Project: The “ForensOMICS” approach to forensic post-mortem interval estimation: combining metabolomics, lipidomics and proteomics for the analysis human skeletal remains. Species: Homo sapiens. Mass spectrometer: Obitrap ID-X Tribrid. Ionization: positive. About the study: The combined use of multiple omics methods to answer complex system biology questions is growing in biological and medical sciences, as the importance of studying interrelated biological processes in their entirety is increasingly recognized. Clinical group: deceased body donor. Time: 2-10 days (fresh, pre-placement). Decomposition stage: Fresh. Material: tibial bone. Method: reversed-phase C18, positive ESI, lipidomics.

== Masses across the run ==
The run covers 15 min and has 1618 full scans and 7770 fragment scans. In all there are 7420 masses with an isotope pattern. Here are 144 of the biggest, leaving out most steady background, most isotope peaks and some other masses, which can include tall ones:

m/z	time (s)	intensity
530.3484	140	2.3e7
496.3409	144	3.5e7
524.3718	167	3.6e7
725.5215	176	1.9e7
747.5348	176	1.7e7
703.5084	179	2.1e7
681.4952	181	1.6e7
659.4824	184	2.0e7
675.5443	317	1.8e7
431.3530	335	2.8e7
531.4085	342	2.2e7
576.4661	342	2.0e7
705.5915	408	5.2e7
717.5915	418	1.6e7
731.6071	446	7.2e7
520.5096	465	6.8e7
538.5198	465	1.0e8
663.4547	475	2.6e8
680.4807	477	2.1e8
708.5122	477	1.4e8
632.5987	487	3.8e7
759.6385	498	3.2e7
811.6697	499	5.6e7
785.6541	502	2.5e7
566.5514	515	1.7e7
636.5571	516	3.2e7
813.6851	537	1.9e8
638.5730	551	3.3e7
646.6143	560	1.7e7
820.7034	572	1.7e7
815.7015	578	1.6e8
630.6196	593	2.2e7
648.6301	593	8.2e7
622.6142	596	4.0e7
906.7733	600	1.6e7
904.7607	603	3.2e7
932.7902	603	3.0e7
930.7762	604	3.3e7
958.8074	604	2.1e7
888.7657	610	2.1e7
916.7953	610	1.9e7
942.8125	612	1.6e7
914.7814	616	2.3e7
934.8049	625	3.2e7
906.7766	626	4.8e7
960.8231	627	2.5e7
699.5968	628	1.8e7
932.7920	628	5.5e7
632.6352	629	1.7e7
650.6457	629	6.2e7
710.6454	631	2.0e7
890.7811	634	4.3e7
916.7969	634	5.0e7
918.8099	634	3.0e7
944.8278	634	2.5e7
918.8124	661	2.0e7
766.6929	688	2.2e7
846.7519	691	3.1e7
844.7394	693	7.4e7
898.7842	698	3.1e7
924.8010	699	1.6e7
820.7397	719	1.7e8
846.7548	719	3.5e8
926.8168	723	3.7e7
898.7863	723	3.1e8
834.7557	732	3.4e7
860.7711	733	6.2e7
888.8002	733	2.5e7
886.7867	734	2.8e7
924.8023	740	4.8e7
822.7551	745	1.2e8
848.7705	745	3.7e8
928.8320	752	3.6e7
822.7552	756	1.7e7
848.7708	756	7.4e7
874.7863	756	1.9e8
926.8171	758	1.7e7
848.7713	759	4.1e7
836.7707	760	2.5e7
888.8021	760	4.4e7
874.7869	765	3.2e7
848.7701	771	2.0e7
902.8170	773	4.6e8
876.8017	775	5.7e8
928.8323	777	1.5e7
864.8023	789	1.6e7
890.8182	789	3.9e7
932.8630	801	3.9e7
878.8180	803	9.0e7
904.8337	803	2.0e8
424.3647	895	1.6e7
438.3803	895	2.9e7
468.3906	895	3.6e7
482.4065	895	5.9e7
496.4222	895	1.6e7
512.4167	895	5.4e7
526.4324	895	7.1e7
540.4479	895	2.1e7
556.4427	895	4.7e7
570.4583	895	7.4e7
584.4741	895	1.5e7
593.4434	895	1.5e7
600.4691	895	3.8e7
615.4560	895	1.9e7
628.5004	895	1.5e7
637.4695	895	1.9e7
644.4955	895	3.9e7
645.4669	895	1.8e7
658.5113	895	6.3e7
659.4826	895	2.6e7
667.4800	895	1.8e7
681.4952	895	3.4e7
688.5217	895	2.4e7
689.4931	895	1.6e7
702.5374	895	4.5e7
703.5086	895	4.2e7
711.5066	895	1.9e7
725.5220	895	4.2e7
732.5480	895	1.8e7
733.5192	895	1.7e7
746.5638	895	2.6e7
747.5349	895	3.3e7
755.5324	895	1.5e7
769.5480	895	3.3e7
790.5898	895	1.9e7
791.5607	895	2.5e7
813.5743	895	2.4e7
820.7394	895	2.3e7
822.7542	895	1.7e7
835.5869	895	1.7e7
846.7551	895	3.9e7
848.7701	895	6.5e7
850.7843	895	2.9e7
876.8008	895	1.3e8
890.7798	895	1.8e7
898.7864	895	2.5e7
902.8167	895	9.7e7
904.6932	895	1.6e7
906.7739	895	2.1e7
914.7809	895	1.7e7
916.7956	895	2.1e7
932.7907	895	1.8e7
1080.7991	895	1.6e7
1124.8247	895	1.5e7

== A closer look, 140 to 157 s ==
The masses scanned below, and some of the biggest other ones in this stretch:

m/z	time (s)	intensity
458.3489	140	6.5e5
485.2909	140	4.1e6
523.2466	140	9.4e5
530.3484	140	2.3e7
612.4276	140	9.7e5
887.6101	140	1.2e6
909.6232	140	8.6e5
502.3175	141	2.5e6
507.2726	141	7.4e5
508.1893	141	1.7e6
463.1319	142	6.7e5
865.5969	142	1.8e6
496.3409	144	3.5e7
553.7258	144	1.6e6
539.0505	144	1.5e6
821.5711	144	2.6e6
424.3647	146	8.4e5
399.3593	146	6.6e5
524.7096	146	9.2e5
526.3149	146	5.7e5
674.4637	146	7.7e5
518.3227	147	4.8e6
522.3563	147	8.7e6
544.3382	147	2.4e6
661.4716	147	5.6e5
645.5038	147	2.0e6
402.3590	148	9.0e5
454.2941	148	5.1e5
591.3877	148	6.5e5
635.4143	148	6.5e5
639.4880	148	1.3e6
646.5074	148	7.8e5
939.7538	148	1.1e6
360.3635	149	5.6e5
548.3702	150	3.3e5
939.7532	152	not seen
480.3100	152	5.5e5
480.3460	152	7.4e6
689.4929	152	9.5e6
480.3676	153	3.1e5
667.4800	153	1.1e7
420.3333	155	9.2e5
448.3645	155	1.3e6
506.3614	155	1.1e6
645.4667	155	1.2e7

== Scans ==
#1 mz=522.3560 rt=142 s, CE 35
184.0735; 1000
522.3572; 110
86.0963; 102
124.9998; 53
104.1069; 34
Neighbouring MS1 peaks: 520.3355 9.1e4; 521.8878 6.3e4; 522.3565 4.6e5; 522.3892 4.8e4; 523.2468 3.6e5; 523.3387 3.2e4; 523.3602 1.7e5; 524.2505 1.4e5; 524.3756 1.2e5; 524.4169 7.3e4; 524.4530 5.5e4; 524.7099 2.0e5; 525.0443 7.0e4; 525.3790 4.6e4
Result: [M+H]+ of LPC 18:1, C26H52NO7P (rule-based lipid annotation).
Peak formulas, by exact mass:
  522.3572 C26H53NO7P+ precursor
  184.0735 C5H15NO4P+
  124.9998 C2H6O4P+
  86.0963 C5H12N+

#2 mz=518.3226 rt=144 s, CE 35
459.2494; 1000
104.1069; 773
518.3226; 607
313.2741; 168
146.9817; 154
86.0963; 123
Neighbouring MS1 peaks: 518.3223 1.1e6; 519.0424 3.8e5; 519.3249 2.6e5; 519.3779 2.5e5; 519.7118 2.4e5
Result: LPC 16:0, C24H50NO7P, [M+Na]+ (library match). (lysophosphatidylcholine).
Peak formulas, by exact mass:
  518.3226 C24H50NNaO7P+ precursor
  459.2494 C21H41NaO7P+ (loss of C3H9N)
  313.2741 C19H37O3+
  146.9817 C2H5NaO4P+
  104.1069 C5H14NO+
  86.0963 C5H12N+

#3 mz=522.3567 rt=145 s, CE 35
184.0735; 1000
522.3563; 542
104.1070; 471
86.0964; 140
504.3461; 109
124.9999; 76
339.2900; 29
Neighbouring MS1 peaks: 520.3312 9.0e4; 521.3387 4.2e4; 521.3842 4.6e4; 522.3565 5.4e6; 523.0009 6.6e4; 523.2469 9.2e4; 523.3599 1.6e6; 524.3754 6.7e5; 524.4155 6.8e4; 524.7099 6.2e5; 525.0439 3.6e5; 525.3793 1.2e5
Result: Fragments are those of a lysophosphatidylcholine. Mass fits LPC 18:1, C26H52NO7P, as [M+H]+. Double-bond position and branching are not determined.
Peak formulas, by exact mass:
  522.3563 C26H53NO7P+ precursor
  504.3461 C26H51NO6P+ (loss of H2O)
  184.0735 C5H15NO4P+
  124.9999 C2H6O4P+
  104.1070 C5H14NO+
  86.0964 C5H12N+

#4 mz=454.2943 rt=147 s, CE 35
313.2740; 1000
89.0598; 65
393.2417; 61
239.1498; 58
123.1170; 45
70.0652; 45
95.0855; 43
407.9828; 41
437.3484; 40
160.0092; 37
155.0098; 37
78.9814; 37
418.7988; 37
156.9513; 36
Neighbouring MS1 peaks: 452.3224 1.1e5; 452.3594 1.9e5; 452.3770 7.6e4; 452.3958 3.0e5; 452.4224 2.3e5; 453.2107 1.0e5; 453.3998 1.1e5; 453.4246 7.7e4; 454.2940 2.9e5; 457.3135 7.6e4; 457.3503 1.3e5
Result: LPE 16:0, C21H44NO7P, [M+H]+; lysophosphatidylethanolamine by its class-specific fragments. Branching and the place of the chain on the backbone are not determined.
Peak formulas, by exact mass:
  313.2740 C19H37O3+ (loss of C2H8NO4P)
  123.1170 C9H15+
  95.0855 C7H11+
  89.0598 C4H9O2+
  70.0652 C4H8N+

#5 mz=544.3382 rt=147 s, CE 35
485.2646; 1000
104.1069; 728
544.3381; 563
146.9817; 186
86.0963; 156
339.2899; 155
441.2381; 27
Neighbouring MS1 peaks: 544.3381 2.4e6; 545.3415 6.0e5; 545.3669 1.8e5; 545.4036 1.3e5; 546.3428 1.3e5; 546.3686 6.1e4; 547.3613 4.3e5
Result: Comes out with scan 1, and together they fit one molecule, C26H52NO7P, as [M+H]+ there and [M+Na]+ here. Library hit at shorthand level: LPC 18:1 | C26H52NO7P | [M+Na]+. The chain is known only by its carbons and double bonds. (lysophosphatidylcholine).
Peak formulas, by exact mass:
  544.3381 C26H52NNaO7P+ precursor
  485.2646 C23H43NaO7P+ (loss of C3H9N)
  441.2381 C21H39NaO6P+ (loss of C5H13NO)
  339.2899 C21H39O3+
  146.9817 C2H5NaO4P+
  104.1069 C5H14NO+
  86.0963 C5H12N+

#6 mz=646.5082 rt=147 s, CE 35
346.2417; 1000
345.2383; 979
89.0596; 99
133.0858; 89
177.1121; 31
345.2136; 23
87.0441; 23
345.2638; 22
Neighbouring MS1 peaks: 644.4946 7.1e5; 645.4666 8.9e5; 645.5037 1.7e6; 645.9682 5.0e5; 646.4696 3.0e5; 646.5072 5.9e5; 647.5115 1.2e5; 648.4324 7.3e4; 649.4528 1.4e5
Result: Low-mass fragments fit 89.0596 C4H9O2+. No formula scored well. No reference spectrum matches. The spectrum may be mixed.

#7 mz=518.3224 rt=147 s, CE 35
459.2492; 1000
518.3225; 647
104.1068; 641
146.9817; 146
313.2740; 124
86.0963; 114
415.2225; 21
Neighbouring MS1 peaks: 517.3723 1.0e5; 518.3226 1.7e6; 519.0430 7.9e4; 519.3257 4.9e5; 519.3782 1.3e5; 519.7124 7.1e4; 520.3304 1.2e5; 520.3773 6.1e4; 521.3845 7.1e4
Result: C24H50NO7P, seen as [M+Na]+: LPC 16:0. The spectrum gives chain length, not branching or attachment site. Belongs to lysophosphatidylcholine.
Peak formulas, by exact mass:
  518.3225 C24H50NNaO7P+ precursor
  459.2492 C21H41NaO7P+ (loss of C3H9N)
  415.2225 C19H37NaO6P+ (loss of C5H13NO)
  313.2740 C19H37O3+
  146.9817 C2H5NaO4P+
  104.1068 C5H14NO+
  86.0963 C5H12N+

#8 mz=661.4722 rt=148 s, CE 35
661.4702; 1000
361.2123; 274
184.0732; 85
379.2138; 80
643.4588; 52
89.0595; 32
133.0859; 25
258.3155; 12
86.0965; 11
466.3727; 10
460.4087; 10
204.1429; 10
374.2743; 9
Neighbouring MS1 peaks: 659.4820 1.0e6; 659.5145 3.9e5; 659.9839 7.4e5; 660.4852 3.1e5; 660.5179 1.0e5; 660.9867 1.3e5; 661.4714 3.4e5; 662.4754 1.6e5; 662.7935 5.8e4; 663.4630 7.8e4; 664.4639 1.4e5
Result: Low-mass fragments fit 89.0595 C4H9O2+. No formula scored well. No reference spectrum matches.

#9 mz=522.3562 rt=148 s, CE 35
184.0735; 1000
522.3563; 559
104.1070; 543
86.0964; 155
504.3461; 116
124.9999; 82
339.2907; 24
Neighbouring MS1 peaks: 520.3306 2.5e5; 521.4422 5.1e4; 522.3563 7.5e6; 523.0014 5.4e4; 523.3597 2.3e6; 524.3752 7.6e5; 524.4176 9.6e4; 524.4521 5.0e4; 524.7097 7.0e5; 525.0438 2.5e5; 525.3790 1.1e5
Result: LPC 18:1, C26H52NO7P, [M+H]+; lysophosphatidylcholine by its class-specific fragments. The chain is known only by its carbons and double bonds.
Peak formulas, by exact mass:
  522.3563 C26H53NO7P+ precursor
  504.3461 C26H51NO6P+ (loss of H2O)
  184.0735 C5H15NO4P+
  124.9999 C2H6O4P+
  104.1070 C5H14NO+
  86.0964 C5H12N+

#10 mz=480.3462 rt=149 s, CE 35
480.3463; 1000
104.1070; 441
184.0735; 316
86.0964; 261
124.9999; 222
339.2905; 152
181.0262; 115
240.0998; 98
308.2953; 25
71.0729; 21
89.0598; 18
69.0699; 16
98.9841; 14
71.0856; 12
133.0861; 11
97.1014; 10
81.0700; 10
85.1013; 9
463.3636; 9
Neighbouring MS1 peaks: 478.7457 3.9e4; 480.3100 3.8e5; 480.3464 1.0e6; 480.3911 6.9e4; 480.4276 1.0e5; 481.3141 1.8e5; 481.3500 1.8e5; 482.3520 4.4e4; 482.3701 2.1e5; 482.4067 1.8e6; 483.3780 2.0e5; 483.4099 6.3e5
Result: Ion C24H51NO6P+, likely [M+H]+ of C24H50NO6P; structure open. Estimated probability 0.96. Likely class: Glycerophospholipids.
Peak formulas, by exact mass:
  480.3463 C24H51NO6P+ precursor
  339.2905 C21H39O3+
  308.2953 C20H38NO+
  240.0998 C8H19NO5P+
  184.0735 C5H15NO4P+
  181.0262 C5H10O5P+
  124.9999 C2H6O4P+
  104.1070 C5H14NO+
  86.0964 C5H12N+

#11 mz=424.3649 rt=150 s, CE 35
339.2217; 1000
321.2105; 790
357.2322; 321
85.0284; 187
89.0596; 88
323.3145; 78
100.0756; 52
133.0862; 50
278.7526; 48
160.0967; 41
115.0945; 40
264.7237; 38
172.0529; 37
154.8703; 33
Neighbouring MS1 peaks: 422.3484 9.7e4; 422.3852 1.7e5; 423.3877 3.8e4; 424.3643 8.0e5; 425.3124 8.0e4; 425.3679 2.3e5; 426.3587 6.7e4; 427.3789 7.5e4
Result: Tentative composition C22H50NO6+. A better scan would help confirm this. Much of the strong signal is not assigned to this ion.

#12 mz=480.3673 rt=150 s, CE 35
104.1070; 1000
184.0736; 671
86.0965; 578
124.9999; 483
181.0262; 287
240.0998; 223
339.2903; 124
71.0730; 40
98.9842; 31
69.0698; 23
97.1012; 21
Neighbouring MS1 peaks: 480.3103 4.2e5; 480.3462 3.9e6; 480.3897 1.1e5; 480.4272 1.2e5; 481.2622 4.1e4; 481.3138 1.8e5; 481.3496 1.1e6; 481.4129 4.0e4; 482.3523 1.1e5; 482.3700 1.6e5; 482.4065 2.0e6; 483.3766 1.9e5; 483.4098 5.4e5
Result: Low-mass fragments fit 104.1070 C5H14NO+, 86.0965 C5H12N+. No formula scored well. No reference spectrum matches. The spectrum may be mixed.

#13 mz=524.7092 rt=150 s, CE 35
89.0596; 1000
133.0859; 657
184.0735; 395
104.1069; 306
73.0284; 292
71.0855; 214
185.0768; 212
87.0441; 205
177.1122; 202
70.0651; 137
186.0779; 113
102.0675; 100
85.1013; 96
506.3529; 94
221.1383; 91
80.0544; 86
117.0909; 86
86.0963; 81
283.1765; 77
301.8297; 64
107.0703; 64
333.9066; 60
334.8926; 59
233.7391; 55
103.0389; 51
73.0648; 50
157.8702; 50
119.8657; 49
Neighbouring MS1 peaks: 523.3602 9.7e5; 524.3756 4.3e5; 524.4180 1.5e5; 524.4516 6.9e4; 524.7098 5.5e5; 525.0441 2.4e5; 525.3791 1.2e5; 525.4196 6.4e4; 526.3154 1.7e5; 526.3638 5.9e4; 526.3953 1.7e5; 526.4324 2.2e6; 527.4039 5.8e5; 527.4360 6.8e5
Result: Low-mass fragments fit 117.0909 C6H13O2+, 107.0703 C4H11O3+, 104.1069 C5H14NO+, 103.0389 C4H7O3+, 89.0596 C4H9O2+, 87.0441 C4H7O2+, 86.0963 C5H12N+, 85.1013 C6H13+, 73.0284 C3H5O2+, 71.0855 C5H11+, 70.0651 C4H8N+. No formula scored well. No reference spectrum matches. The spectrum may be mixed.

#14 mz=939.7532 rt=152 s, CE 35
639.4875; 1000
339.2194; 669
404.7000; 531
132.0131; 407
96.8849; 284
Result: Tentative composition C54H104N2O8P+. Estimated probability 0.75.
Peak formulas, by exact mass:
  639.4875 C36H68N2O5P+

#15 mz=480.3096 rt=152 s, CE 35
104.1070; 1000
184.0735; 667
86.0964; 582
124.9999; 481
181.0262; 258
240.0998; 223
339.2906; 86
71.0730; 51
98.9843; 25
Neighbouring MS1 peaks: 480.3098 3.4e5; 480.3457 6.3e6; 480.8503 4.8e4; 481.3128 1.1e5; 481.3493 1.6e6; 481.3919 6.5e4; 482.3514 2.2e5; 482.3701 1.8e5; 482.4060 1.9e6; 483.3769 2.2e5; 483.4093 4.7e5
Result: Composition C23H47NO7P+; not identified further. Estimated probability 1.00. Likely class: Glycerophospholipids.
Peak formulas, by exact mass:
  339.2906 C21H39O3+ (loss of C2H8NO4P)
  240.0998 C8H19NO5P+
  184.0735 C5H15NO4P+
  181.0262 C5H10O5P+
  124.9999 C2H6O4P+
  104.1070 C5H14NO+
  86.0964 C5H12N+

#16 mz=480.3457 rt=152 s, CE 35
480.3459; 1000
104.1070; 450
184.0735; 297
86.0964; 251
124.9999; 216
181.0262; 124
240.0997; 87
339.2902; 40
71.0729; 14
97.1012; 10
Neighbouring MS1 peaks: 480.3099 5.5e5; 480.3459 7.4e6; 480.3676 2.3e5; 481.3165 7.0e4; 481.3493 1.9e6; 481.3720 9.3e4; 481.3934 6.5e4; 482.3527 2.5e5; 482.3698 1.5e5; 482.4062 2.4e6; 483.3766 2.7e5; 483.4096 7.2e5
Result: Ion C24H51NO6P+, likely [M+H]+ of C24H50NO6P; structure open. Estimated probability 0.98.
Peak formulas, by exact mass:
  480.3459 C24H51NO6P+ precursor
  339.2902 C21H39O3+
  240.0997 C8H19NO5P+
  184.0735 C5H15NO4P+
  181.0262 C5H10O5P+
  124.9999 C2H6O4P+
  104.1070 C5H14NO+
  86.0964 C5H12N+

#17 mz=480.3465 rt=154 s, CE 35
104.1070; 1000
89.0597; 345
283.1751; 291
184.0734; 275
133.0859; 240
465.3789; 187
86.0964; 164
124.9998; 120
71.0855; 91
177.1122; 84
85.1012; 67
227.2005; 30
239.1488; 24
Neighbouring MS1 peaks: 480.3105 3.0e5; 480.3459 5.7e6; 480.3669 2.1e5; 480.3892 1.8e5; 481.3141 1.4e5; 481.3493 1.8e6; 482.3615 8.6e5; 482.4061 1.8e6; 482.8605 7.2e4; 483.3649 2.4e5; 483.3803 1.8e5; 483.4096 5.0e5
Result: Tentatively the lipid LPC O-16:1 (C24H50NO6P, [M+H]+). Estimated probability 0.69.
Peak formulas, by exact mass:
  184.0734 C5H15NO4P+
  124.9998 C2H6O4P+
  104.1070 C5H14NO+
  86.0964 C5H12N+
  85.1012 C6H13+
  71.0855 C5H11+

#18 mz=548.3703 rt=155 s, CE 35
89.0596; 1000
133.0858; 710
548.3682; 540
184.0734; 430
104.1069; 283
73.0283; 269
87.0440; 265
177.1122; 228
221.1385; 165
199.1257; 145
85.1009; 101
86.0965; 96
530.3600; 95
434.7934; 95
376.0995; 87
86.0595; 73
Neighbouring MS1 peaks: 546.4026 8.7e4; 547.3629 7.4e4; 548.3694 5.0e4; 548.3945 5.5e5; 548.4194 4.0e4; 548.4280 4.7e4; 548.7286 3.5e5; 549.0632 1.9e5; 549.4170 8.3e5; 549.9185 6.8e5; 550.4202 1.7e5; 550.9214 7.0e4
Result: Ion C28H55NO7P+, likely [M+H]+ of C28H54NO7P; structure open. Estimated probability 0.82. Likely class: Glycerophospholipids. The spectrum may be mixed.
Peak formulas, by exact mass:
  548.3682 C28H55NO7P+ precursor
  530.3600 C28H53NO6P+ (loss of H2O)
  184.0734 C5H15NO4P+
  104.1069 C5H14NO+
  87.0440 C4H7O2+
  86.0965 C5H12N+
  86.0595 C4H8NO+
  85.1009 C6H13+
  73.0283 C3H5O2+

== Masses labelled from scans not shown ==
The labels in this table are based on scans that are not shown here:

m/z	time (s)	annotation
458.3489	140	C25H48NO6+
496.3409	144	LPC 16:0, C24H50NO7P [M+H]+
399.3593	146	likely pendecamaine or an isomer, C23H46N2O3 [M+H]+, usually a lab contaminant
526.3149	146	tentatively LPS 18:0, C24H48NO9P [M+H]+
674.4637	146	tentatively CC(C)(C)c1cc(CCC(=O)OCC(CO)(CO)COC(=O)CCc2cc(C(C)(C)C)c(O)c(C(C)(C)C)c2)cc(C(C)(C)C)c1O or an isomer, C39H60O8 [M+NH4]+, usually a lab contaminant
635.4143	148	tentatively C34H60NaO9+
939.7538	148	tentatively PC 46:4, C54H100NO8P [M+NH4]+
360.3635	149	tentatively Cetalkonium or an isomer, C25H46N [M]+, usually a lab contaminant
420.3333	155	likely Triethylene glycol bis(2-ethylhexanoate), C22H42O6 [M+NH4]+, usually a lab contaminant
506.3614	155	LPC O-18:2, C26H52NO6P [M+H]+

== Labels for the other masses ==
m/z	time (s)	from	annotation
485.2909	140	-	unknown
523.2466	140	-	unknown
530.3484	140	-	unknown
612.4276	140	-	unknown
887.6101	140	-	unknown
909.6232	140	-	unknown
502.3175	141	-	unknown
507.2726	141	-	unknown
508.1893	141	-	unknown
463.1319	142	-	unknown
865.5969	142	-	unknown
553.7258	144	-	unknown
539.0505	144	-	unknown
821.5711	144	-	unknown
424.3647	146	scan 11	tentatively C22H50NO6+ (the spectrum may be mixed)
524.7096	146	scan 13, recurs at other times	unknown (perhaps background, or a peak's tail)
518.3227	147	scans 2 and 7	putatively LPC 16:0, C24H50NO7P [M+Na]+
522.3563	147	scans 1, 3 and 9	LPC 18:1, C26H52NO7P [M+H]+
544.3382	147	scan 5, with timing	probably [M+Na]+ of the molecule that gives 522.3563 (LPC 18:1)
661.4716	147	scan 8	unknown
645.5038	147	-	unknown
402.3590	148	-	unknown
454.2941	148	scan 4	LPE 16:0, C21H44NO7P [M+H]+
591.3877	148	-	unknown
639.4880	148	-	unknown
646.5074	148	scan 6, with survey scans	probably an isotope peak of 645.5038
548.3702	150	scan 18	probably C28H54NO7P [M+H]+ (the spectrum may be mixed)
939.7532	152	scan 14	tentatively C54H104N2O8P+ (not in the survey scan, so doubtful)
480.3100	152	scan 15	C23H47NO7P+
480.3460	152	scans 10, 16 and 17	tentatively LPC O-16:1, C24H50NO6P [M+H]+
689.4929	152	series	probably an ethoxylated polymer, in a series with steps of C2H4O
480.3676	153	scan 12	unknown
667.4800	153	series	probably an ethoxylated polymer, in a series with steps of C2H4O
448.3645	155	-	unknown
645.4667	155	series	probably an ethoxylated polymer, in a series with steps of C2H4O

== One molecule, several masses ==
- At 147 s, 2 masses probably come from one molecule, LPC 18:1 (C26H52NO7P): 522.3563 [M+H]+ and 544.3382 [M+Na]+.